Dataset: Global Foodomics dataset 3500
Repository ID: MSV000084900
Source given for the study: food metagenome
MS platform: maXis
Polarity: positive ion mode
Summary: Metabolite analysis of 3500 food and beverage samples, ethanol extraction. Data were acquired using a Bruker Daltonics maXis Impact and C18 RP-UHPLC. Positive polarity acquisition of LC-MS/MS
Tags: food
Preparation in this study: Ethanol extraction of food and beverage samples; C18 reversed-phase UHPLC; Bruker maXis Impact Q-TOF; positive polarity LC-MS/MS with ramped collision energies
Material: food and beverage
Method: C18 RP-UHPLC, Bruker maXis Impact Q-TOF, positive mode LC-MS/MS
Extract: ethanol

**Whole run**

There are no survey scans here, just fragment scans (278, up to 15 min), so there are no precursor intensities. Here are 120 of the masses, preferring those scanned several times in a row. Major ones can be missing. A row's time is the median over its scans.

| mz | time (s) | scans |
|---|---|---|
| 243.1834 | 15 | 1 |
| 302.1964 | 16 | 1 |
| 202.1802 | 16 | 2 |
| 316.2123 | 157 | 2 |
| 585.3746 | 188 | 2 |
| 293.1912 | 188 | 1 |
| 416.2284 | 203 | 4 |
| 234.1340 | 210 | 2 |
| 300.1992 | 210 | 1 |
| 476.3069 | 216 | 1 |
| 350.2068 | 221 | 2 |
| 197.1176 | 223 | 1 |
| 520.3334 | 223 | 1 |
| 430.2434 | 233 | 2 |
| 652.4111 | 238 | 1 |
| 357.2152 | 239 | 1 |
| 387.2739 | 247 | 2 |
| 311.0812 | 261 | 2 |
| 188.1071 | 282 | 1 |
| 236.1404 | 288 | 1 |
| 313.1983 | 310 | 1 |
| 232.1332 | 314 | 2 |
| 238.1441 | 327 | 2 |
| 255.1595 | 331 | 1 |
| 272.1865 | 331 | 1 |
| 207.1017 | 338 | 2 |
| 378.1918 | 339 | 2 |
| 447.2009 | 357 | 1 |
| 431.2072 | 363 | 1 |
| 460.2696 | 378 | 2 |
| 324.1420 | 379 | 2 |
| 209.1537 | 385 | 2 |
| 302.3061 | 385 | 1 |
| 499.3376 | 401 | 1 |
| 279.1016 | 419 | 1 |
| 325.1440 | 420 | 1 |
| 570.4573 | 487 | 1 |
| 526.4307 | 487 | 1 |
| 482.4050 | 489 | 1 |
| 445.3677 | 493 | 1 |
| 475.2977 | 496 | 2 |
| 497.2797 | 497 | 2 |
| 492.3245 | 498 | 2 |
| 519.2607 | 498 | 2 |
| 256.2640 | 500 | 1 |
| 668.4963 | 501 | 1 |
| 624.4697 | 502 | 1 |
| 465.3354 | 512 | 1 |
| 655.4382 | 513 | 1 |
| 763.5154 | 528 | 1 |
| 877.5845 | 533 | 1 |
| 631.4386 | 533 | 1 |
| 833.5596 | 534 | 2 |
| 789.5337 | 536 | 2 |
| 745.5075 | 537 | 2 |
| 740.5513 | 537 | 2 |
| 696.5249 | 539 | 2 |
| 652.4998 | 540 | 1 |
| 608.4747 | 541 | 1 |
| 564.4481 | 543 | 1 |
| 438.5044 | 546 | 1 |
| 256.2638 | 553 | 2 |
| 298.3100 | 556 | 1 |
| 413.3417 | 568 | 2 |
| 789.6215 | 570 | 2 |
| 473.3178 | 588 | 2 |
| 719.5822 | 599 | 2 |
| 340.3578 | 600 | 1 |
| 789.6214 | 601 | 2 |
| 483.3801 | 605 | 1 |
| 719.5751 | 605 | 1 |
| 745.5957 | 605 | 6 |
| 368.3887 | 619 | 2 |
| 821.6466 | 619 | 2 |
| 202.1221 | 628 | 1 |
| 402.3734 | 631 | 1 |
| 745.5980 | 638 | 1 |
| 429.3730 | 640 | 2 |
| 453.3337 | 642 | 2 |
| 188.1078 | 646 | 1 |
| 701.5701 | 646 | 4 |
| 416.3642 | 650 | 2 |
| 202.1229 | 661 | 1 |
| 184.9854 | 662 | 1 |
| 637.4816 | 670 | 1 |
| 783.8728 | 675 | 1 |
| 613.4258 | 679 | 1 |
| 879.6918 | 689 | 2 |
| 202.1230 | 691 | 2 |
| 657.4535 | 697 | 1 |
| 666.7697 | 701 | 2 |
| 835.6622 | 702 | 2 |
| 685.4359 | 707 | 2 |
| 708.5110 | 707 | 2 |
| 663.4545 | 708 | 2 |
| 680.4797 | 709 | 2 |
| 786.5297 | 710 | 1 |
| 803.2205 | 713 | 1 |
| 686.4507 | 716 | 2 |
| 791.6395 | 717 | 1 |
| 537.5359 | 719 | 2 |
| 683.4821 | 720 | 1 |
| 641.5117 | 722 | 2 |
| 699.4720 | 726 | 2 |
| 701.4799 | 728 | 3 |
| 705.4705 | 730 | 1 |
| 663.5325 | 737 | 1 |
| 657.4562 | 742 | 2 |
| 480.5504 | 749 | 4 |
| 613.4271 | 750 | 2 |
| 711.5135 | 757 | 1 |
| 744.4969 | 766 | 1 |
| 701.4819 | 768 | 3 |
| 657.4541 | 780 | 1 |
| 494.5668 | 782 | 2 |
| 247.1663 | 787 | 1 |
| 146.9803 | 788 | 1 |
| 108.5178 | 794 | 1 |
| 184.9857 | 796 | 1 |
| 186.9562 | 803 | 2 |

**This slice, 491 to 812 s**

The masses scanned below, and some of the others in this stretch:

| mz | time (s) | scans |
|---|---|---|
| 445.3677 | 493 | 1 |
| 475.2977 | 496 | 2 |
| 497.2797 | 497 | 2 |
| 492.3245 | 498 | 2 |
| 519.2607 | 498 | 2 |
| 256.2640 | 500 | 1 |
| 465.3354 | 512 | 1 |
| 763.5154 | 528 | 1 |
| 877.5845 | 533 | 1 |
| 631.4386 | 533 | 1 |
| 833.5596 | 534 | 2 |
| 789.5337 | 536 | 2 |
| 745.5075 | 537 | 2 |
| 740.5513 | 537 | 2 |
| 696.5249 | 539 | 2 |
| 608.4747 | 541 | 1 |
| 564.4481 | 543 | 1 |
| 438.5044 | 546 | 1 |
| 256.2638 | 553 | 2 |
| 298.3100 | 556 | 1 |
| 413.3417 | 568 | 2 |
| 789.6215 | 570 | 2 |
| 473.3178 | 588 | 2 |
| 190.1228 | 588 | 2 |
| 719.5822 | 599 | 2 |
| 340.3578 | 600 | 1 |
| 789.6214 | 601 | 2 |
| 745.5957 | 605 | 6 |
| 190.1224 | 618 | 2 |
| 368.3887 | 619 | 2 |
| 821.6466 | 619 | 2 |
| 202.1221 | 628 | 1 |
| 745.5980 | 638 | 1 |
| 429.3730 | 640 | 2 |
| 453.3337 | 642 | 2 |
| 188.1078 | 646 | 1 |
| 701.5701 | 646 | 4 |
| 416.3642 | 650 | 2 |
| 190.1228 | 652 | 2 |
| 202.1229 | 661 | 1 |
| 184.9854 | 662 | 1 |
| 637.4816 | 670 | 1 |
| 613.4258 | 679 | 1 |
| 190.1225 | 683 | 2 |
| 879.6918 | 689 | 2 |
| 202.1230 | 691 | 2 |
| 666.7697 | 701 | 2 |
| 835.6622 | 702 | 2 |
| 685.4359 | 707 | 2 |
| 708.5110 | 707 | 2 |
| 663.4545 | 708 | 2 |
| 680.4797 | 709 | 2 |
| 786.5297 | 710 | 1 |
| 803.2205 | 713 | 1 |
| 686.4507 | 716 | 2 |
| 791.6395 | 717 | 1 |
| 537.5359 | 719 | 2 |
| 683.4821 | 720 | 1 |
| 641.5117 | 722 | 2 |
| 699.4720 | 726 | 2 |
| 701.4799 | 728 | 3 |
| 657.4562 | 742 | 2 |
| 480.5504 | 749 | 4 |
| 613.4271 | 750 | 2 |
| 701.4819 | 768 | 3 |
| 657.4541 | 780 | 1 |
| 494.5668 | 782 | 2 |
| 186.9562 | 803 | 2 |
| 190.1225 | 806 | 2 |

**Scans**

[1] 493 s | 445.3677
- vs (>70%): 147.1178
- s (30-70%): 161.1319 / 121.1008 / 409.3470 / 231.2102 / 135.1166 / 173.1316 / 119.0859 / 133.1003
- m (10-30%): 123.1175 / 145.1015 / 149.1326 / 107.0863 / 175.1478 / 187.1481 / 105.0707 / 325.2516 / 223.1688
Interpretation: Composition C29H49O3+; not identified further.
Assigned peaks:
105.0707 = C8H9+
107.0863 = C8H11+
119.0859 = C9H11+
121.1008 = C9H13+
123.1175 = C9H15+
135.1166 = C10H15+
145.1015 = C11H13+
147.1178 = C11H15+
149.1326 = C11H17+
161.1319 = C12H17+
175.1478 = C13H19+
187.1481 = C14H19+
223.1688 = C14H23O2+
231.2102 = C17H27+
409.3470 = C29H45O+ loss of 2 H2O

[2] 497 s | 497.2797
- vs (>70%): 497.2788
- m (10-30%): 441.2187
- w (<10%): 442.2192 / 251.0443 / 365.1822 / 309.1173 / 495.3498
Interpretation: Likely formula C32H36N2O3 ([M+H]+, ion C32H37N2O3+). A better scan would help confirm this.
Assigned peaks:
441.2187 = C28H29N2O3+ loss of C4H8
497.2788 = C32H37N2O3+ precursor

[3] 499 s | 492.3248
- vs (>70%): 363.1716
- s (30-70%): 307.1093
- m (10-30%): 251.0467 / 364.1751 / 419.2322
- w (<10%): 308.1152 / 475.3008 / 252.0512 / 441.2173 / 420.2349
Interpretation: Tentative composition C28H47NO4P+. Another ion of the same compound would help confirm this.
Assigned peaks:
251.0467 = C12H12O4P+
307.1093 = C16H20O4P+
363.1716 = C20H28O4P+

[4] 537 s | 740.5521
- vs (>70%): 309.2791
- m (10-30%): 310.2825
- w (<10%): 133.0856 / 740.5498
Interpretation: Likely formula C38H74O12 ([M+NH4]+, ion C38H78NO12+).
Assigned peaks:
133.0856 = C6H13O3+
309.2791 = C20H37O2+
740.5498 = C38H78NO12+ precursor
Candidates for C38H74O12 [M+NH4]+, with the chance of each:
22% CCCCCCCCC=CCCCCCCCC(=O)OCCOCCOCCOCCOCCOCCOCCOCCOCCOCCO (in silico)
78% not listed

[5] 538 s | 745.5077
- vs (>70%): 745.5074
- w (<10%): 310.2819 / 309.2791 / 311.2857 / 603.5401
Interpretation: Elutes with scan 4, and the two masses fit one molecule, C38H74O12, as [M+NH4]+ there and [M+Na]+ here. That would make the ion C38H74NaO12+.

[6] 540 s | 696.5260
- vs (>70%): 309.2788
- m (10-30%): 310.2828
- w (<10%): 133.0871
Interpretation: [M+NH4]+ of C36H70O11; a weak lead is CCCCCCCCC=CCCCCCCCC(=O)OCCOCCOCCOCCOCCOCCOCCOCCOCCO or something close to it.
Assigned peaks:
309.2788 = C20H37O2+

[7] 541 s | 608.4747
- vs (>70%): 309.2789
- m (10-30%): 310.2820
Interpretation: Likely formula C32H62O9 ([M+NH4]+, ion C32H66NO9+).
Assigned peaks:
309.2789 = C20H37O2+
Candidates for C32H62O9 [M+NH4]+, with the chance of each:
17% CCCCCCCCC=CCCCCCCCC(=O)OCCOCCOCCOCCOCCOCCOCCO (in silico)
83% not listed

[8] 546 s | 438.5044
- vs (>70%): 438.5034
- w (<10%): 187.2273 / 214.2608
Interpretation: Composition C30H64N+; not identified further. A better scan would help confirm this.

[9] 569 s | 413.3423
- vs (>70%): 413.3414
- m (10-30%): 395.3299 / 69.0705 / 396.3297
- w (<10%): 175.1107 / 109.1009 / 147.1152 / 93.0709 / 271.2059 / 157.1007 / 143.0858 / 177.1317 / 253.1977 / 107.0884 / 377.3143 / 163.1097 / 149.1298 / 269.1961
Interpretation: Composition C28H45O2+; not identified further. A better scan would help confirm this.

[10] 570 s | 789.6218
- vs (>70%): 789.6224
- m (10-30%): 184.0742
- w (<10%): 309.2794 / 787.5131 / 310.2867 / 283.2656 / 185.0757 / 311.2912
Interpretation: Probably PC 36:1, C44H86NO8P, as [M+H]+. The selected precursor is its M+1 isotope peak.

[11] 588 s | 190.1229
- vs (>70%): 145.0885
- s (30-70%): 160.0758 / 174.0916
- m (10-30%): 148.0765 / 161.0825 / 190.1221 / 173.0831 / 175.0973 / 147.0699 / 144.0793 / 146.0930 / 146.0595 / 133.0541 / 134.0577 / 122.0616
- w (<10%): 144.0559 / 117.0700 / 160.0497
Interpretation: Tentative composition C12H16NO+. This spectrum alone may not be enough to confirm it.
Assigned peaks:
117.0700 = C9H9+ loss of C3H7NO
145.0885 = C10H11N+•
146.0595 = C9H8NO+ loss of C3H8
148.0765 = C9H10NO+ loss of C3H6
160.0758 = C10H10NO+ loss of C2H6
174.0916 = C11H12NO+ loss of CH4
190.1221 = C12H16NO+ precursor
Candidates for C12H15NO [M+H]+, with the chance of each:
23% 2,2,4-trimethyl-1H-quinolin-6-ol, CC1=CC(C)(C)Nc2ccc(O)cc21
5% 2,2,4-trimethyl-1H-quinolin-7-ol, CC1=CC(C)(C)Nc2cc(O)ccc21
72% not listed

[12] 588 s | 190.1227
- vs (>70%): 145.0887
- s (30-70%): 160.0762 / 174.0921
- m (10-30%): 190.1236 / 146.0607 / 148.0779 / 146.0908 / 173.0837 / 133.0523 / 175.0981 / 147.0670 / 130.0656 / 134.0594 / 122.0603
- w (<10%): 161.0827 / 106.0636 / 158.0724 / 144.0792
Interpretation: Likely formula C12H15NO ([M+H]+, ion C12H16NO+).
Assigned peaks:
122.0603 = C7H8NO+ loss of C5H8
130.0656 = C9H8N+ loss of C3H8O
133.0523 = C8H7NO+•
134.0594 = C8H8NO+ loss of C4H8
145.0887 = C10H11N+•
146.0607 = C9H8NO+ loss of C3H8
147.0670 = C9H9NO+•
160.0762 = C10H10NO+ loss of C2H6
174.0921 = C11H12NO+ loss of CH4
190.1236 = C12H16NO+ precursor
Candidates for C12H15NO [M+H]+, with the chance of each:
17% 2,2,4-trimethyl-1H-quinolin-6-ol, CC1=CC(C)(C)Nc2ccc(O)cc21
7% 2,2,4-trimethyl-1H-quinolin-7-ol, CC1=CC(C)(C)Nc2cc(O)ccc21
76% not listed

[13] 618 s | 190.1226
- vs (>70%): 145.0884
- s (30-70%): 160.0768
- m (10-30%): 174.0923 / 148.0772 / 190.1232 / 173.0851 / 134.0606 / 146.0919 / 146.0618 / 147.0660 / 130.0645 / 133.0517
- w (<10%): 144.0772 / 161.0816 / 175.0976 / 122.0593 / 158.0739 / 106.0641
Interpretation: Tentative composition C12H16NO+. This spectrum alone may not be enough to confirm it.
Assigned peaks:
122.0593 = C7H8NO+ loss of C5H8
130.0645 = C9H8N+ loss of C3H8O
133.0517 = C8H7NO+•
134.0606 = C8H8NO+ loss of C4H8
145.0884 = C10H11N+•
160.0768 = C10H10NO+ loss of C2H6
174.0923 = C11H12NO+ loss of CH4
190.1232 = C12H16NO+ precursor
Candidates for C12H15NO [M+H]+, with the chance of each:
23% 2,2,4-trimethyl-1H-quinolin-6-ol, CC1=CC(C)(C)Nc2ccc(O)cc21
5% 2,2,4-trimethyl-1H-quinolin-7-ol, CC1=CC(C)(C)Nc2cc(O)ccc21
72% not listed

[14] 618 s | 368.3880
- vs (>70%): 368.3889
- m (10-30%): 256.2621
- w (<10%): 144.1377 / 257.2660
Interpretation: Tentative composition C24H50NO+.

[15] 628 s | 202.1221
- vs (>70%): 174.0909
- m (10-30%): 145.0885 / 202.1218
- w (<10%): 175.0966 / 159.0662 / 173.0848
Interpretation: [M+H]+ of C13H15NO; a weak lead is 6-ethoxy-2,4-dimethylquinoline, CCOc1ccc2nc(C)cc(C)c2c1 or something close to it.
Assigned peaks:
145.0885 = C10H11N+•
174.0909 = C11H12NO+ loss of C2H4
202.1218 = C13H16NO+ precursor
Candidates for C13H15NO [M+H]+, with the chance of each:
39% 6-ethoxy-2,4-dimethylquinoline, CCOc1ccc2nc(C)cc(C)c2c1
61% not listed

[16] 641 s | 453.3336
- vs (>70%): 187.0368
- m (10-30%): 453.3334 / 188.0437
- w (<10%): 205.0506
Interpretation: Tentative composition C28H46NaO3+.
Assigned peaks:
187.0368 = C9H8NaO3+
188.0437 = C9H9NaO3+•
453.3334 = C28H46NaO3+ precursor
Candidates for C28H46O3 [M+Na]+, with the chance of each:
11% Cc1c(O)cc2c(c1C=O)OC(C)(CCCC(C)CCCC(C)CCCC(C)C)CC2
10% Cc1cc(O)c(C=O)c2c1OC(C)(CCCC(C)CCCC(C)CCCC(C)C)CC2
6% CC(=O)c1c(O)ccc2c1OC(C)(CCCC(C)CCCC(C)CCCC(C)C)CC2
4% CC(=O)c1cc2c(cc1O)OC(C)(CCCC(C)CCCC(C)CCCC(C)C)CC2
69% not listed

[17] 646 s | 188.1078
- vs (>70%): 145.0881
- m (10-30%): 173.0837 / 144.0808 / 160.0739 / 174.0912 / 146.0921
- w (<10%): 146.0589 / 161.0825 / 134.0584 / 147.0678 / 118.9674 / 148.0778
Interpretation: Tentative composition C12H14NO+. This spectrum alone may not be enough to confirm it.
Assigned peaks:
144.0808 = C10H10N+ loss of C2H4O
145.0881 = C10H11N+•
173.0837 = C11H11NO+•
174.0912 = C11H12NO+ loss of CH2

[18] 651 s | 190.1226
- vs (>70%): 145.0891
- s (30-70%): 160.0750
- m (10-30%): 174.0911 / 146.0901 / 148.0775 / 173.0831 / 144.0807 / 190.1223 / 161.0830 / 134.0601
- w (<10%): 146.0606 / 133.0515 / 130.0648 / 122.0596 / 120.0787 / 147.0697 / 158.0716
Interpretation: Likely formula C12H15NO ([M+H]+, ion C12H16NO+).
Assigned peaks:
122.0596 = C7H8NO+ loss of C5H8
130.0648 = C9H8N+ loss of C3H8O
134.0601 = C8H8NO+ loss of C4H8
144.0807 = C10H10N+ loss of C2H6O
145.0891 = C10H11N+•
146.0606 = C9H8NO+ loss of C3H8
160.0750 = C10H10NO+ loss of C2H6
161.0830 = C10H11NO+•
174.0911 = C11H12NO+ loss of CH4
190.1223 = C12H16NO+ precursor
Candidates for C12H15NO [M+H]+, with the chance of each:
17% 2,2,4-trimethyl-1H-quinolin-6-ol, CC1=CC(C)(C)Nc2ccc(O)cc21
7% 2,2,4-trimethyl-1H-quinolin-7-ol, CC1=CC(C)(C)Nc2cc(O)ccc21
76% not listed

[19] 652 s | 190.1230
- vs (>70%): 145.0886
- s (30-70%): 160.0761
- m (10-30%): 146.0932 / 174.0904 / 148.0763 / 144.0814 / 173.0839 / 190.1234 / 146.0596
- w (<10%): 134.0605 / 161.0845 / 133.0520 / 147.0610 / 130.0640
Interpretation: Likely formula C12H15NO ([M+H]+, ion C12H16NO+).
Assigned peaks:
134.0605 = C8H8NO+ loss of C4H8
144.0814 = C10H10N+ loss of C2H6O
145.0886 = C10H11N+•
146.0596 = C9H8NO+ loss of C3H8
148.0763 = C9H10NO+ loss of C3H6
160.0761 = C10H10NO+ loss of C2H6
190.1234 = C12H16NO+ precursor
Candidates for C12H15NO [M+H]+, with the chance of each:
17% 2,2,4-trimethyl-1H-quinolin-6-ol, CC1=CC(C)(C)Nc2ccc(O)cc21
7% 2,2,4-trimethyl-1H-quinolin-7-ol, CC1=CC(C)(C)Nc2cc(O)ccc21
76% not listed

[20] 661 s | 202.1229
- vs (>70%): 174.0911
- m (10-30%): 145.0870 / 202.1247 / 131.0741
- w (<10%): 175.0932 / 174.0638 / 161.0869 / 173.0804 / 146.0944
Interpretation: Tentative composition C13H16NO+. This spectrum alone may not be enough to confirm it.
Assigned peaks:
174.0911 = C11H12NO+ loss of C2H4
202.1247 = C13H16NO+ precursor
Candidates for C13H15NO [M+H]+, with the chance of each:
47% 6-ethoxy-2,4-dimethylquinoline, CCOc1ccc2nc(C)cc(C)c2c1
53% not listed

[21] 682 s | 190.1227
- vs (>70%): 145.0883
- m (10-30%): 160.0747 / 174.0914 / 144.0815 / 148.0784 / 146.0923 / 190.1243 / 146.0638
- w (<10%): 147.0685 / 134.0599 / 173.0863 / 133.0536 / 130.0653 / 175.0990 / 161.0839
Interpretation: Likely formula C12H15NO ([M+H]+, ion C12H16NO+).
Assigned peaks:
130.0653 = C9H8N+ loss of C3H8O
134.0599 = C8H8NO+ loss of C4H8
144.0815 = C10H10N+ loss of C2H6O
145.0883 = C10H11N+•
174.0914 = C11H12NO+ loss of CH4
190.1243 = C12H16NO+ precursor
Candidates for C12H15NO [M+H]+, with the chance of each:
17% 2,2,4-trimethyl-1H-quinolin-6-ol, CC1=CC(C)(C)Nc2ccc(O)cc21
7% 2,2,4-trimethyl-1H-quinolin-7-ol, CC1=CC(C)(C)Nc2cc(O)ccc21
76% not listed

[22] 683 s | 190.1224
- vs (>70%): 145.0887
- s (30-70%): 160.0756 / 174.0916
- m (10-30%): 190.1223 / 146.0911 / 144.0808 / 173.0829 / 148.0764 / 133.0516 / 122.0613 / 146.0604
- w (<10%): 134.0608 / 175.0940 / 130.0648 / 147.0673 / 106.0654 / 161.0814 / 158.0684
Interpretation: Likely formula C12H15NO ([M+H]+, ion C12H16NO+).
Assigned peaks:
106.0654 = C7H8N+ loss of C5H8O
130.0648 = C9H8N+ loss of C3H8O
133.0516 = C8H7NO+•
134.0608 = C8H8NO+ loss of C4H8
144.0808 = C10H10N+ loss of C2H6O
145.0887 = C10H11N+•
146.0604 = C9H8NO+ loss of C3H8
148.0764 = C9H10NO+ loss of C3H6
160.0756 = C10H10NO+ loss of C2H6
174.0916 = C11H12NO+ loss of CH4
190.1223 = C12H16NO+ precursor
Candidates for C12H15NO [M+H]+, with the chance of each:
17% 2,2,4-trimethyl-1H-quinolin-6-ol, CC1=CC(C)(C)Nc2ccc(O)cc21
7% 2,2,4-trimethyl-1H-quinolin-7-ol, CC1=CC(C)(C)Nc2cc(O)ccc21
76% not listed

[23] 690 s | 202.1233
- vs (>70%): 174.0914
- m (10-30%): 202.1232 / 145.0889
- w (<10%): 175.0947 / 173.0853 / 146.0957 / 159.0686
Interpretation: [M+H]+ of C13H15NO; a weak lead is 6-ethoxy-2,4-dimethylquinoline, CCOc1ccc2nc(C)cc(C)c2c1 or something close to it. Class: Quinolines and derivatives.
Assigned peaks:
145.0889 = C10H11N+•
146.0957 = C10H12N+ loss of C3H4O
174.0914 = C11H12NO+ loss of C2H4
202.1232 = C13H16NO+ precursor
Candidates for C13H15NO [M+H]+, with the chance of each:
39% 6-ethoxy-2,4-dimethylquinoline, CCOc1ccc2nc(C)cc(C)c2c1
61% not listed

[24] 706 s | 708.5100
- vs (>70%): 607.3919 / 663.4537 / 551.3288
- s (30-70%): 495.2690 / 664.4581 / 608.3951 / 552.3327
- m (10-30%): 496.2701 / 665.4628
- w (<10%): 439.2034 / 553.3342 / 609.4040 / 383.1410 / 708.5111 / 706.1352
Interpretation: Neutral losses: C2H7N to 663.4537. Tentative formulas, best first: C37H76NO7P2+ 0.35.

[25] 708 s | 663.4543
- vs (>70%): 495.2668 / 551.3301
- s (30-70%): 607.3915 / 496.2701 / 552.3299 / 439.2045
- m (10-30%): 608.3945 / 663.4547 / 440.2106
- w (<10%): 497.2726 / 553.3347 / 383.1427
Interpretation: [M+H]+ of Tris(2,4-di-tert-butylphenyl)phosphate (C42H63O4P); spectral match. CC(C)(C)c1ccc(OP(=O)(Oc2ccc(C(C)(C)C)cc2C(C)(C)C)Oc2ccc(C(C)(C)C)cc2C(C)(C)C)c(C(C)(C)C)c1. Class: Organic phosphoric acids and derivatives.
Assigned peaks:
383.1427 = C22H24O4P+
439.2045 = C26H32O4P+
495.2668 = C30H40O4P+
551.3301 = C34H48O4P+
607.3915 = C38H56O4P+ loss of C4H8
663.4547 = C42H64O4P+ precursor

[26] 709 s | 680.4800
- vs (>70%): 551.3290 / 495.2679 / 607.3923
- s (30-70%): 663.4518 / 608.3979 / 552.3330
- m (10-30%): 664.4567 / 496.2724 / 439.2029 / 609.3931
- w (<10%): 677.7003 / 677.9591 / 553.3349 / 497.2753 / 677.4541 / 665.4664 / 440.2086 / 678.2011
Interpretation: Elutes with scan 25, and the two masses fit one molecule, C42H63O4P, as [M+H]+ there and [M+NH4]+ here. Likely Tris(2,4-di-tert-butylphenyl)phosphate, CC(C)(C)c1ccc(OP(=O)(Oc2ccc(C(C)(C)C)cc2C(C)(C)C)Oc2ccc(C(C)(C)C)cc2C(C)(C)C)c(C(C)(C)C)c1 (C42H63O4P, [M+NH4]+). Class: Organic phosphoric acids and derivatives.
Assigned peaks:
439.2029 = C26H32O4P+
495.2679 = C30H40O4P+
551.3290 = C34H48O4P+
607.3923 = C38H56O4P+ loss of C4H11N
608.3979 = C38H57O4P+•
609.3931 = C37H56NO4P+•
663.4518 = C42H64O4P+ loss of NH3
Candidates for C42H63O4P [M+NH4]+, with the chance of each:
80% Tris(2,4-di-tert-butylphenyl)phosphate, CC(C)(C)c1ccc(OP(=O)(Oc2ccc(C(C)(C)C)cc2C(C)(C)C)Oc2ccc(C(C)(C)C)cc2C(C)(C)C)c(C(C)(C)C)c1
20% not listed

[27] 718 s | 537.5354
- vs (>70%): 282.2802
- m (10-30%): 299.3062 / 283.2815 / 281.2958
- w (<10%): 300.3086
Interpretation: [M+H]+ of C34H68N2O2; a weak lead is N-[2-(hexadecanoylamino)ethyl]hexadecanamide, CCCCCCCCCCCCCCCC(=O)NCCNC(=O)CCCCCCCCCCCCCCC or something close to it. Class: Fatty Acyls.
Assigned peaks:
281.2958 = C18H37N2+
282.2802 = C18H36NO+
299.3062 = C18H39N2O+

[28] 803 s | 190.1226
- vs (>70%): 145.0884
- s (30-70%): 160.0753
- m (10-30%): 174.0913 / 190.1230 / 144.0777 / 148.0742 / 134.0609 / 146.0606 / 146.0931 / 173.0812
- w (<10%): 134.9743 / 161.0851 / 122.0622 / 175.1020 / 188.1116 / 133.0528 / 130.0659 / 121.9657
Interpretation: Likely formula C12H15NO ([M+H]+, ion C12H16NO+).
Assigned peaks:
130.0659 = C9H8N+ loss of C3H8O
134.0609 = C8H8NO+ loss of C4H8
145.0884 = C10H11N+•
146.0606 = C9H8NO+ loss of C3H8
160.0753 = C10H10NO+ loss of C2H6
174.0913 = C11H12NO+ loss of CH4
190.1230 = C12H16NO+ precursor
Candidates for C12H15NO [M+H]+, with the chance of each:
17% 2,2,4-trimethyl-1H-quinolin-6-ol, CC1=CC(C)(C)Nc2ccc(O)cc21
7% 2,2,4-trimethyl-1H-quinolin-7-ol, CC1=CC(C)(C)Nc2cc(O)ccc21
76% not listed

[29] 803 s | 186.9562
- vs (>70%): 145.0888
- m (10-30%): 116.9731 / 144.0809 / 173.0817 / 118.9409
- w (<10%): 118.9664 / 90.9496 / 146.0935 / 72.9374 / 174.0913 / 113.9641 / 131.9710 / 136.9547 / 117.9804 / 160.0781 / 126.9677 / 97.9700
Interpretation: Likely inorganic or metal-containing ion. A better scan would help confirm this.

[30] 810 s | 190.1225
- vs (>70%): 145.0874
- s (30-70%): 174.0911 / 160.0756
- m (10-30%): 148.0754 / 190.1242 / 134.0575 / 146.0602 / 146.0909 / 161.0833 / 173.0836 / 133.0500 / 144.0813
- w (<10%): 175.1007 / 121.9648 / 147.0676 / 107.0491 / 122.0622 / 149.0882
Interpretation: Likely formula C12H15NO ([M+H]+, ion C12H16NO+).
Assigned peaks:
107.0491 = C7H7O+ loss of C5H9N
144.0813 = C10H10N+ loss of C2H6O
146.0602 = C9H8NO+ loss of C3H8
148.0754 = C9H10NO+ loss of C3H6
160.0756 = C10H10NO+ loss of C2H6
161.0833 = C10H11NO+•
174.0911 = C11H12NO+ loss of CH4
190.1242 = C12H16NO+ precursor
Candidates for C12H15NO [M+H]+, with the chance of each:
17% 2,2,4-trimethyl-1H-quinolin-6-ol, CC1=CC(C)(C)Nc2ccc(O)cc21
7% 2,2,4-trimethyl-1H-quinolin-7-ol, CC1=CC(C)(C)Nc2cc(O)ccc21
76% not listed

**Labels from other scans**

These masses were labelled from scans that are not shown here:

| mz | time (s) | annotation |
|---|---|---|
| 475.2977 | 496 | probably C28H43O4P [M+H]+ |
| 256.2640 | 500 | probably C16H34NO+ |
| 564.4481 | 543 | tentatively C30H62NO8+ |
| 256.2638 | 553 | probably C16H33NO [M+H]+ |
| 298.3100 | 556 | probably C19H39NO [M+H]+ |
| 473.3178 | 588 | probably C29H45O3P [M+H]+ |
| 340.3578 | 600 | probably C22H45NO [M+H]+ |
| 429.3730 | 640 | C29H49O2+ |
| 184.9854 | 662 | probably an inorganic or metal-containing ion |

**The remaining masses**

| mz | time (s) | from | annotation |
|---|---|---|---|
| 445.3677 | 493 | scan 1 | C29H49O3+ |
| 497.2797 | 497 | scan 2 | probably C32H36N2O3 [M+H]+ |
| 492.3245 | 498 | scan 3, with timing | probably [M+NH4]+ of the molecule that gives 475.2977 (C28H43O4P) |
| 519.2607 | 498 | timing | probably [M+Na]+ of the molecule that gives 497.2797 (C32H36N2O3) |
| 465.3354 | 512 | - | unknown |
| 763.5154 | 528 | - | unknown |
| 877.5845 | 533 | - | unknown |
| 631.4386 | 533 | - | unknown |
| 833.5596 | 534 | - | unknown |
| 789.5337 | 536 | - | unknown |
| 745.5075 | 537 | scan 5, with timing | probably [M+Na]+ of the molecule that gives 740.5513 (C38H74O12) |
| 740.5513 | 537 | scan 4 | probably C38H74O12 [M+NH4]+ |
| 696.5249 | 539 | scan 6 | tentatively CCCCCCCCC=CCCCCCCCC(=O)OCCOCCOCCOCCOCCOCCOCCOCCOCCO or an isomer, C36H70O11 [M+NH4]+, usually a lab contaminant |
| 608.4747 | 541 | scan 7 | probably C32H62O9 [M+NH4]+ |
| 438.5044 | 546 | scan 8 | probably C30H64N+ |
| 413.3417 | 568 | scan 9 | probably C28H45O2+ |
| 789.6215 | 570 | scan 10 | perhaps an isotope peak of C44H87NO8P+ |
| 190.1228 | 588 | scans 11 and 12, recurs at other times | probably C12H15NO [M+H]+ (perhaps background, or a peak's tail) |
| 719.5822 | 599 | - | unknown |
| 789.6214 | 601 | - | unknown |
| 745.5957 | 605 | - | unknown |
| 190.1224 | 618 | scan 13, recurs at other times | tentatively C12H16NO+ (perhaps background, or a peak's tail) |
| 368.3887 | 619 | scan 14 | tentatively C24H50NO+ |
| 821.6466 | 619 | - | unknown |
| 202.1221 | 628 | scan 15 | tentatively 6-ethoxy-2,4-dimethylquinoline or an isomer, C13H15NO [M+H]+ |
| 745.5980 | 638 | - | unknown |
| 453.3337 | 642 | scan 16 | tentatively C28H46NaO3+ |
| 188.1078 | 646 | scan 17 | tentatively C12H14NO+ |
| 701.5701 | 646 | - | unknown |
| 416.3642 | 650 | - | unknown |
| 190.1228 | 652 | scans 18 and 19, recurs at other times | probably C12H15NO [M+H]+ (perhaps background, or a peak's tail) |
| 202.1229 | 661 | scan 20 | tentatively C13H16NO+ |
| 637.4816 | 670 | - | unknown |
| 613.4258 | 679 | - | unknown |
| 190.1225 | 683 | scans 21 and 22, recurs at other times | probably C12H15NO [M+H]+ (perhaps background, or a peak's tail) |
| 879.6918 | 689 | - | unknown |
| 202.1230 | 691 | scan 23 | tentatively 6-ethoxy-2,4-dimethylquinoline or an isomer, C13H15NO [M+H]+ |
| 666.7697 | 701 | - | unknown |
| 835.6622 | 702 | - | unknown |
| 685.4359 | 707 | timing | probably [M+Na]+ of the molecule that gives 663.4545 (putatively Tris(2,4-di-tert-butylphenyl)phosphate), usually a lab contaminant |
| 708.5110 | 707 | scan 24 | unknown |
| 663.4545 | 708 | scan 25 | putatively Tris(2,4-di-tert-butylphenyl)phosphate, C42H63O4P [M+H]+, usually a lab contaminant |
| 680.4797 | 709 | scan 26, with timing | probably [M+NH4]+ of the molecule that gives 663.4545 (putatively Tris(2,4-di-tert-butylphenyl)phosphate), usually a lab contaminant |
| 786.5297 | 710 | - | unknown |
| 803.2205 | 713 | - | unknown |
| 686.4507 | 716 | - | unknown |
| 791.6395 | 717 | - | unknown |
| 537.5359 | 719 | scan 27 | tentatively N-[2-(hexadecanoylamino)ethyl]hexadecanamide or an isomer, C34H68N2O2 [M+H]+, usually a lab contaminant |
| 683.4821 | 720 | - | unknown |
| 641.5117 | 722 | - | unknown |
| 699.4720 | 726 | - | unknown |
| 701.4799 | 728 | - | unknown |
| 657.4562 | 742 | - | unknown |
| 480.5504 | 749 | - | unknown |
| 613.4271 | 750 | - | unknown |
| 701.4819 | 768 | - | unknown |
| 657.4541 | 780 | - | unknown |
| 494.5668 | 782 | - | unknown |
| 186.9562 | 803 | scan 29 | probably an inorganic or metal-containing ion |
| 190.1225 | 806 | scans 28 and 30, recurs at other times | probably C12H15NO [M+H]+ (perhaps background, or a peak's tail) |

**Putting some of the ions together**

- At 496 s, 2 masses probably come from one molecule, C28H43O4P: 475.2977 [M+H]+ and 492.3245 [M+NH4]+.
- At 497 s, 2 masses probably come from one molecule, C32H36N2O3: 497.2797 [M+H]+ and 519.2607 [M+Na]+.
- At 537 s, 2 masses probably come from one molecule, C38H74O12: 740.5513 [M+NH4]+ and 745.5075 [M+Na]+.
- At 708 s, 3 masses probably come from one molecule, putatively Tris(2,4-di-tert-butylphenyl)phosphate (C42H63O4P), usually a lab contaminant: 663.4545 [M+H]+, 685.4359 [M+Na]+ and 680.4797 [M+NH4]+.